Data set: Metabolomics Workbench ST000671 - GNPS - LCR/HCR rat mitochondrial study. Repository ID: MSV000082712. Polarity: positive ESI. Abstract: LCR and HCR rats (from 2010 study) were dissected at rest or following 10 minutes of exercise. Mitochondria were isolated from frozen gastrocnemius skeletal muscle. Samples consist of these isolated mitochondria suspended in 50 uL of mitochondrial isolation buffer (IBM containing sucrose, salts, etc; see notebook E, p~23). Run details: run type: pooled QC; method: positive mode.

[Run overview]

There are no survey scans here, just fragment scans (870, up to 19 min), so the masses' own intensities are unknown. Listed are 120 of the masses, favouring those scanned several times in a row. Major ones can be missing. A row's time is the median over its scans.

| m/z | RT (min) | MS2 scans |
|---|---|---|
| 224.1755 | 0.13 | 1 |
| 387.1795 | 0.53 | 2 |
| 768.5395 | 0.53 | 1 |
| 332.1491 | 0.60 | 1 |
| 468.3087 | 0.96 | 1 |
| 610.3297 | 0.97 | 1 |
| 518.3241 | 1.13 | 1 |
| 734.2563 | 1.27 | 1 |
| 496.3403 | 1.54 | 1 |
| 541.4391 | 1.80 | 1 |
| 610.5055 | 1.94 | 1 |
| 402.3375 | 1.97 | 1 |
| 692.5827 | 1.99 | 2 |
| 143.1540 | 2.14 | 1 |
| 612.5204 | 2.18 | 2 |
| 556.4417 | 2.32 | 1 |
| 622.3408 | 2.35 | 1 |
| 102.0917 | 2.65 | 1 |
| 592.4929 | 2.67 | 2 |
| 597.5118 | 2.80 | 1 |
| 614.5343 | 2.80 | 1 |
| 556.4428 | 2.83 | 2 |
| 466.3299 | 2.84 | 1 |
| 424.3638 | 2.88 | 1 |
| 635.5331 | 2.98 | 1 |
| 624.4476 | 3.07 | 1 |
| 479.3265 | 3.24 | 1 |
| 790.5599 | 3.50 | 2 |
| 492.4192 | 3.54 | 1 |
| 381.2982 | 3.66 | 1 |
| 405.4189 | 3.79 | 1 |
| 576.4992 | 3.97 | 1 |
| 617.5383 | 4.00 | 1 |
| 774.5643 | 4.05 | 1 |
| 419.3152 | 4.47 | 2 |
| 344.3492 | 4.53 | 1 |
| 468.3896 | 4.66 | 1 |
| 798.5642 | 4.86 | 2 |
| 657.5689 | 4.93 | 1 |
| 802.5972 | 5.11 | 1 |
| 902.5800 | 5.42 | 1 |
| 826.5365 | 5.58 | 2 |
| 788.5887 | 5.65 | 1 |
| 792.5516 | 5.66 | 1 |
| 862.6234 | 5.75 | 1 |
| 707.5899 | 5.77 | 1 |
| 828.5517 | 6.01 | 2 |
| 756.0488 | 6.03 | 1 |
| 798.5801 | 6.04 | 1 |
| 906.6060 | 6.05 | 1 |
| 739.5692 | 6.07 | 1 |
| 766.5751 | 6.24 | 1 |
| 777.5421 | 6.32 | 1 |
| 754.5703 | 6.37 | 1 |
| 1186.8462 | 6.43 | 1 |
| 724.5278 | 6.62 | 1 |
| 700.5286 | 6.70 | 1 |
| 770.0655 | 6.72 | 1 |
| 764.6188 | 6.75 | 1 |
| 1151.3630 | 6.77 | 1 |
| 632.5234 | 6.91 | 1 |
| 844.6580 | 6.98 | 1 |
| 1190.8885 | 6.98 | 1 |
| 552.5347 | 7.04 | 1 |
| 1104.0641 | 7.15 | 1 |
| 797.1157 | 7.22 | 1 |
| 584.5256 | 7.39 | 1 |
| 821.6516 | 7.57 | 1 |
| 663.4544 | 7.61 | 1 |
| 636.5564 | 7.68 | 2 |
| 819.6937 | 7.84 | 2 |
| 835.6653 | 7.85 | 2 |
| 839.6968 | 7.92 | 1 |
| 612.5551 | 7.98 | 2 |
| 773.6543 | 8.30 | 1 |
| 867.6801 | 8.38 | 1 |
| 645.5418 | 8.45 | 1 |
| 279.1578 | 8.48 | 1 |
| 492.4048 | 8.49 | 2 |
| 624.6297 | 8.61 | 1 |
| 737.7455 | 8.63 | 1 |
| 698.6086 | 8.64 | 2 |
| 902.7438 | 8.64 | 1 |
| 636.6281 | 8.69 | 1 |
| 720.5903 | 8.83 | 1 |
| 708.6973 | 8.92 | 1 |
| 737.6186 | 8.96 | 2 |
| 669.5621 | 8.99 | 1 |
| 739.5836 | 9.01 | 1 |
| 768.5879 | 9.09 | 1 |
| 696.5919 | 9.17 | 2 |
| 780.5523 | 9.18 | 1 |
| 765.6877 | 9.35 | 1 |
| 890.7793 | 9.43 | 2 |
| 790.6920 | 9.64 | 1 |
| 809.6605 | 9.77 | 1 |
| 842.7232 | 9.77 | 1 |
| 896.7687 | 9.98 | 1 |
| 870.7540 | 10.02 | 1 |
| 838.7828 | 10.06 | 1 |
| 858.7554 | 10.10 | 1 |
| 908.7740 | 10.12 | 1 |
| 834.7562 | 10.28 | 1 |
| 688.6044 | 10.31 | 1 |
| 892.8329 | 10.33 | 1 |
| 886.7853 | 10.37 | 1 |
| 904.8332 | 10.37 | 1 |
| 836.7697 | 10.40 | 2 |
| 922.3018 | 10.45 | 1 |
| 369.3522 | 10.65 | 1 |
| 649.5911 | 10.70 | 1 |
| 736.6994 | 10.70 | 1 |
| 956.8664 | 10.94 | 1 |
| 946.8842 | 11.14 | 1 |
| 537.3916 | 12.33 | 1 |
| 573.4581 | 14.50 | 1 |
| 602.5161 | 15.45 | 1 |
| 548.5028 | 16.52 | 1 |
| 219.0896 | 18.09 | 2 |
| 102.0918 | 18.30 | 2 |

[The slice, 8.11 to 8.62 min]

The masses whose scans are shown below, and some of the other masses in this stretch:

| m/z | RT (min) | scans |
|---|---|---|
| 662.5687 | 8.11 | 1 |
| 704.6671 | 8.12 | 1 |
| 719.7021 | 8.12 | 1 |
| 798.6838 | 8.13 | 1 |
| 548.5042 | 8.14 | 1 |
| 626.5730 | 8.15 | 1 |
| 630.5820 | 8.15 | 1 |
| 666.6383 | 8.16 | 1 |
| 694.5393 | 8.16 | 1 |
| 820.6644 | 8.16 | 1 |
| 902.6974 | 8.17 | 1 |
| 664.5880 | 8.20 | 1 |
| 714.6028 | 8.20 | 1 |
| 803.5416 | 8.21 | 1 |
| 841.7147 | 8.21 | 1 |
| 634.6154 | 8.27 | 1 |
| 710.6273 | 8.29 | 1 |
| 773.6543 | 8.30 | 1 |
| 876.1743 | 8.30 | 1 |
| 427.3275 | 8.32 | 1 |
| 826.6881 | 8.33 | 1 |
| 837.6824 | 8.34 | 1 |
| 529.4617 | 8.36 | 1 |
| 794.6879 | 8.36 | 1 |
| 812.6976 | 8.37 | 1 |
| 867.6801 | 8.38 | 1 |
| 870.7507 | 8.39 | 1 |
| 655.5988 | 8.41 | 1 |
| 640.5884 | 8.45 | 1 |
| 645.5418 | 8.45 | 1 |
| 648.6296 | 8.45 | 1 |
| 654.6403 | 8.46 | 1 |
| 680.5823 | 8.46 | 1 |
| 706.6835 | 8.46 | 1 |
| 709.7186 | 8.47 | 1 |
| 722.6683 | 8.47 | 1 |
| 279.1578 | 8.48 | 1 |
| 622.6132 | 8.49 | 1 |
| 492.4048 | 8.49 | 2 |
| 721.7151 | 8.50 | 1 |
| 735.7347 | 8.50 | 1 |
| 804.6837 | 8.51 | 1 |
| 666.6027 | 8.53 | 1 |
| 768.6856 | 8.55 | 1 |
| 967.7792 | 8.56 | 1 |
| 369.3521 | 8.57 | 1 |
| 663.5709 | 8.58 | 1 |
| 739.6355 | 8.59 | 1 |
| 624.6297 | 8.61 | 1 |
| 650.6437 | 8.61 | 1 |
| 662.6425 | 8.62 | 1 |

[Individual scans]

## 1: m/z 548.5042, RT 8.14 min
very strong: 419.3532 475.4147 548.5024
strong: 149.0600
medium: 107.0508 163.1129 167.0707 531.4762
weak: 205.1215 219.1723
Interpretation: Composition C35H66NO3+; not identified further. (p = 1.00). Class: Fatty Acyls.
Peaks: 548.5024 C35H66NO3+ precursor; 531.4762 C35H63O3+ loss of NH3; 475.4147 C31H55O3+ loss of C4H11N; 419.3532 C27H47O3+; 167.0707 C9H11O3+; 163.1129 C11H15O+; 149.0600 C9H9O2+

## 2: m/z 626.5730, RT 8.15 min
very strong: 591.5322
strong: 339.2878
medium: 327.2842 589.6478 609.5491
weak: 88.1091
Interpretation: Candidate ion formulas, none certain: C38H76NO5+, score 0.85. If right, neutral C38H72O5, [M+NH4]+. If C38H76NO5+: assigned ions: 609.5491 C38H73O5+, 591.5322 C38H71O4+.

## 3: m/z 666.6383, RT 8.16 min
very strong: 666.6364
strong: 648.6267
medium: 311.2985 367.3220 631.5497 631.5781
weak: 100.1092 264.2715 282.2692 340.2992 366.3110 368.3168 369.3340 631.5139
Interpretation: A weak lead: Cer 42:1;O3, C42H83NO4, [M+H]+. (p = 0.62).
Peaks: 666.6364 C42H84NO4+ precursor; 648.6267 C42H82NO3+ loss of H2O; 368.3168 C22H42NO3+; 367.3220 C23H43O3+; 340.2992 C24H38N+

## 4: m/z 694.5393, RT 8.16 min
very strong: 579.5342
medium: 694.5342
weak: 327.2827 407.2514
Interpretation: Composition C37H77NO8P+; not identified further.

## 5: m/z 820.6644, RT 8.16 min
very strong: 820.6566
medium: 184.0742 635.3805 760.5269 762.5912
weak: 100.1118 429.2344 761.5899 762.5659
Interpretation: Neutral losses: C3H9N to 761.5899. Fragments with one fitting formula: 100.1118 C6H14N+.

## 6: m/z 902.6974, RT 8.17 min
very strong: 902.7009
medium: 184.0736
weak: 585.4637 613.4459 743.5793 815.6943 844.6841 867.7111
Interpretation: Probably PC O-46:7, C54H96NO7P, as [M+H]+. A better scan would help confirm this. (p = 0.74).
Peaks: 902.7009 C54H97NO7P+ precursor; 585.4637 C34H66O5P+; 184.0736 C5H15NO4P+

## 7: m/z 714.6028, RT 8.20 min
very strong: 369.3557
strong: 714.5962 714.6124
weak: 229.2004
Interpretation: Best ion formula, uncertain: C43H81NNaO5+. Another ion of the same compound would help confirm this. Much of the strong signal is not assigned to this ion.

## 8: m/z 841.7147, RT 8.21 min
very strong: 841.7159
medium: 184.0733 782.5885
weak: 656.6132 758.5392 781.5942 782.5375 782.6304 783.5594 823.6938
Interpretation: Lipid: SM 44:2;O2 (C49H97N2O6P, [M+H]+). Only the total of carbons and double bonds is known.
Peaks: 841.7159 C49H98N2O6P+ precursor; 184.0733 C5H15NO4P+

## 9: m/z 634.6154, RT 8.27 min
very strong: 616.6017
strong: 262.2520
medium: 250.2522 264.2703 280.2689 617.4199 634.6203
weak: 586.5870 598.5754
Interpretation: Likely formula C41H79NO3 ([M+H]+, ion C41H80NO3+). (p = 0.99).
Peaks: 634.6203 C41H80NO3+ precursor; 616.6017 C41H78NO2+ loss of H2O; 264.2703 C18H34N+; 262.2520 C18H32N+; 250.2522 C17H32N+

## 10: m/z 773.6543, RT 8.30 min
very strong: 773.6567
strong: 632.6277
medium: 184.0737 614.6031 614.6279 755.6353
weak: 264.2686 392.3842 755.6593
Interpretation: Composition C44H90N2O6P+; not identified further. (p = 1.00). Class: Organic phosphoric acids and derivatives.
Peaks: 773.6567 C44H90N2O6P+ precursor; 614.6279 C42H80NO+; 264.2686 C18H34N+; 184.0737 C5H15NO4P+

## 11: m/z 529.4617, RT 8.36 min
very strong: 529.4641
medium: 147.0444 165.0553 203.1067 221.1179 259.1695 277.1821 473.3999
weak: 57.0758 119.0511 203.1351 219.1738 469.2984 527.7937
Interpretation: Tentatively CCCCCCCCCCCCCCCCCCOC(=O)C=Cc1cc(C(C)(C)C)c(O)c(C(C)(C)C)c1 or a related isomer (C35H60O3, [M+H]+). (p = 0.67).
Peaks: 529.4641 C35H61O3+ precursor; 473.3999 C31H53O3+ loss of C4H8; 277.1821 C17H25O3+; 259.1695 C17H23O2+; 221.1179 C13H17O3+; 203.1067 C13H15O2+; 165.0553 C9H9O3+; 147.0444 C9H7O2+

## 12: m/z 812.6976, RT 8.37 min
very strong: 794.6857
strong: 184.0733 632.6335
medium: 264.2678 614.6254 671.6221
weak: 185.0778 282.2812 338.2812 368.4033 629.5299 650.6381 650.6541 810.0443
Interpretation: Neutral losses: H2O to 794.6857, C6H12O6 to 632.6335.

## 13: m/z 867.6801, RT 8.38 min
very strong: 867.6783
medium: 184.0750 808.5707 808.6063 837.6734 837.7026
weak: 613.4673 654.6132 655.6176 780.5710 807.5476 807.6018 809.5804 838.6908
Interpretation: Neutral losses: CH2O to 837.6734, C3H9N to 808.6063.

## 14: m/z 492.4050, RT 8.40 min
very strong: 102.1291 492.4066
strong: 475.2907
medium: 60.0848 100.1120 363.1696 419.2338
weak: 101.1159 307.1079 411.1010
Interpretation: Best ion formula, uncertain: C30H54NO4+. A better scan would help confirm this.

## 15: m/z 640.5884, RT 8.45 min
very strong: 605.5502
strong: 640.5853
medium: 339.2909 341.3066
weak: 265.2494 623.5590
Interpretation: Lipid: DG 18:0_18:1 (C39H74O5, [M+NH4]+). Double-bond positions are not determined.
Peaks: 640.5853 C39H78NO5+ precursor; 605.5502 C39H73O4+ loss of H2O + NH3; 341.3066 C21H41O3+; 339.2909 C21H39O3+

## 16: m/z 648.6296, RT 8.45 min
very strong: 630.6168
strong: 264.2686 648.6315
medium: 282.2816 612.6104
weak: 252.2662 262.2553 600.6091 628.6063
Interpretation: [M+H]+ of Cer 18:1;O2/24:1, C42H81NO3 (rule-based lipid annotation). Double-bond positions are not determined.
Peaks: 648.6315 C42H82NO3+ precursor; 630.6168 C42H80NO2+ loss of H2O; 612.6104 C42H78NO+ loss of 2 H2O; 264.2686 C18H34N+

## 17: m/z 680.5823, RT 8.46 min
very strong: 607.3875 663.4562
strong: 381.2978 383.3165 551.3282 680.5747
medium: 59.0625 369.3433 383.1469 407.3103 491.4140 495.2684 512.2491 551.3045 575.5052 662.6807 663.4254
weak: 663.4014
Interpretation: [M+NH4]+ of TG 38:2, C41H74O6 (rule-based lipid annotation). Only the total of carbons and double bonds is known.
Peaks: 575.5052 C37H67O4+; 383.3165 C23H43O4+

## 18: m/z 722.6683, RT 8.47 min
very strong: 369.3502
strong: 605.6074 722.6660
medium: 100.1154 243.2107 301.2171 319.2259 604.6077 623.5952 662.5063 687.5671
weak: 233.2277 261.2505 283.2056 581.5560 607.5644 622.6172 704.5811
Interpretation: Candidate ion formulas, none certain: C45H88NO5+, score 0.45.

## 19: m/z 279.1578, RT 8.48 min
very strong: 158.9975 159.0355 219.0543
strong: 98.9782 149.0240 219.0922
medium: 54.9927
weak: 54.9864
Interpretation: Likely calcium adduct ion: CaC10H27N2O4+. (p = 0.73)

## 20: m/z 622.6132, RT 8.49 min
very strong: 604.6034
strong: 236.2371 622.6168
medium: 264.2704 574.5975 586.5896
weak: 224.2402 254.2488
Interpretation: Composition C40H80NO3+; not identified further. (p = 1.00). Class: Sphingolipids.
Peaks: 622.6168 C40H80NO3+ precursor; 604.6034 C40H78NO2+ loss of H2O; 586.5896 C40H76NO+ loss of 2 H2O; 264.2704 C18H34N+; 236.2371 C16H30N+

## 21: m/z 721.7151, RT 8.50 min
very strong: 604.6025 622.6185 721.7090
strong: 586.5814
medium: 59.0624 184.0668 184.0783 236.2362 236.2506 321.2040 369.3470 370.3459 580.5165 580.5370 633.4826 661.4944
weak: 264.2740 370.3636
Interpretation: Candidate ion formulas, none certain: C46H93N2O3+, score 0.09.

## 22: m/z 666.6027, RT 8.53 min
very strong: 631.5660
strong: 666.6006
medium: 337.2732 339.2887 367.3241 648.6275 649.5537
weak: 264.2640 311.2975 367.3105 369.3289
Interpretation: Likely formula C41H76O5 ([M+NH4]+, ion C41H80NO5+). (p = 0.96). Class: Glycerolipids.
Peaks: 666.6006 C41H80NO5+ precursor; 631.5660 C41H75O4+ loss of H2O + NH3; 339.2887 C21H39O3+; 337.2732 C21H37O3+

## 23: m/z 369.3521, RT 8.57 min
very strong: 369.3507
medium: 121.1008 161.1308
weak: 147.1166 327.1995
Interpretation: Composition C27H45+; not identified further. Possibly formed in the source.

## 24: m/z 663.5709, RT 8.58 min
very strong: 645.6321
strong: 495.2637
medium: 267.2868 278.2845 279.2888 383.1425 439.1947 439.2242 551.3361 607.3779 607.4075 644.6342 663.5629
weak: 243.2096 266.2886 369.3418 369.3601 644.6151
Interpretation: Composition C45H75O3+; not identified further. A better scan would help confirm this. Much of the strong signal is not assigned to this ion.

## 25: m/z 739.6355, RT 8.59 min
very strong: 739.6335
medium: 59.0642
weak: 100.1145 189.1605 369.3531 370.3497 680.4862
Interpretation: Composition C47H83N2O4+; not identified further. Another ion of the same compound would help confirm this.

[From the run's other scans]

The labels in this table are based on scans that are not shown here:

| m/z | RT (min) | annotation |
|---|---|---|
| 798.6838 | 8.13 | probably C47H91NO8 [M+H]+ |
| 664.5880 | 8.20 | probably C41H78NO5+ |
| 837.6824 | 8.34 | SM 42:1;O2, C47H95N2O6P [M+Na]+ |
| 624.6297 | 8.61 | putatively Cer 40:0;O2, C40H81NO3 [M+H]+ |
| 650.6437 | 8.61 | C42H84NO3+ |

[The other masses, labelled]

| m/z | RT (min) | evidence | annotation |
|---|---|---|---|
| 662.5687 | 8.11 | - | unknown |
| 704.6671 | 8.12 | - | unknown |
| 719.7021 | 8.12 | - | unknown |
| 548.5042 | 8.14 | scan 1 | C35H66NO3+ |
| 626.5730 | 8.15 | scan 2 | unknown |
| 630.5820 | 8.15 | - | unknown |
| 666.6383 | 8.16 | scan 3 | tentatively Cer 42:1;O3, C42H83NO4 [M+H]+ |
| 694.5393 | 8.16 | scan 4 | probably C37H77NO8P+ |
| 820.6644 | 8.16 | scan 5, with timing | probably [M+Na]+ of the molecule that gives 798.6838 (C47H91NO8) |
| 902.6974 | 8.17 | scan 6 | likely PC O-46:7, C54H96NO7P [M+H]+ |
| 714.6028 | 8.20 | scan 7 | tentatively C43H81NNaO5+ (the spectrum may be mixed) |
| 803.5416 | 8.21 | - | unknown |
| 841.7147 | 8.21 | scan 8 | SM 44:2;O2, C49H97N2O6P [M+H]+ |
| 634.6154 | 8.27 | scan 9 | probably C41H79NO3 [M+H]+ |
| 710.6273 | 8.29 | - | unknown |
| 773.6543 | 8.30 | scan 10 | C44H90N2O6P+ |
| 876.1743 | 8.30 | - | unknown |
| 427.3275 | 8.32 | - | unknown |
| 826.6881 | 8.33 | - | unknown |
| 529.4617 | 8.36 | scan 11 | tentatively CCCCCCCCCCCCCCCCCCOC(=O)C=Cc1cc(C(C)(C)C)c(O)c(C(C)(C)C)c1 or an isomer, C35H60O3 [M+H]+, usually a lab contaminant |
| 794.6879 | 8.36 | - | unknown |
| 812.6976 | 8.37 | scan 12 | unknown |
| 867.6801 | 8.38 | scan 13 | unknown |
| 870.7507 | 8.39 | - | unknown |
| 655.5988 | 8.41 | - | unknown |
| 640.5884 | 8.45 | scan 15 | DG 18:0_18:1, C39H74O5 [M+NH4]+ |
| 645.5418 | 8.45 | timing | probably [M+Na]+ of the molecule that gives 640.5884 (DG 18:0_18:1) |
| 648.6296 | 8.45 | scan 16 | Cer 18:1;O2/24:1, C42H81NO3 [M+H]+ |
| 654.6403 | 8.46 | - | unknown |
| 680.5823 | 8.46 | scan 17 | TG 38:2, C41H74O6 [M+NH4]+ |
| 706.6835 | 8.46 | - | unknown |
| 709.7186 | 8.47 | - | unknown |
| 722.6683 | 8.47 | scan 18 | unknown |
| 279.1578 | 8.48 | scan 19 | probably a calcium adduct ion |
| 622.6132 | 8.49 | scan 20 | C40H80NO3+ |
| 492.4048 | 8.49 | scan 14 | tentatively C30H54NO4+ |
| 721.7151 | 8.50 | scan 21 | unknown |
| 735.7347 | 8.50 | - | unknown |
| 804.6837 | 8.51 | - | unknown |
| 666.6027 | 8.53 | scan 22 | probably C41H76O5 [M+NH4]+ |
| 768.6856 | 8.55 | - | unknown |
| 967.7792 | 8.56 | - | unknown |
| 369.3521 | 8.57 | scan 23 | probably C27H45+ |
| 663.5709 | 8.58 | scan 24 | probably C45H75O3+ (the spectrum may be mixed) |
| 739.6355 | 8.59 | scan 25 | probably C47H83N2O4+ |
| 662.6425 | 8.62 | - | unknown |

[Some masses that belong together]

- At 8.13 min, 2 masses probably come from one molecule, C47H91NO8: 798.6838 [M+H]+ and 820.6644 [M+Na]+.
- At 8.45 min, 2 masses probably come from one molecule, DG 18:0_18:1 (C39H74O5): 640.5884 [M+NH4]+ and 645.5418 [M+Na]+.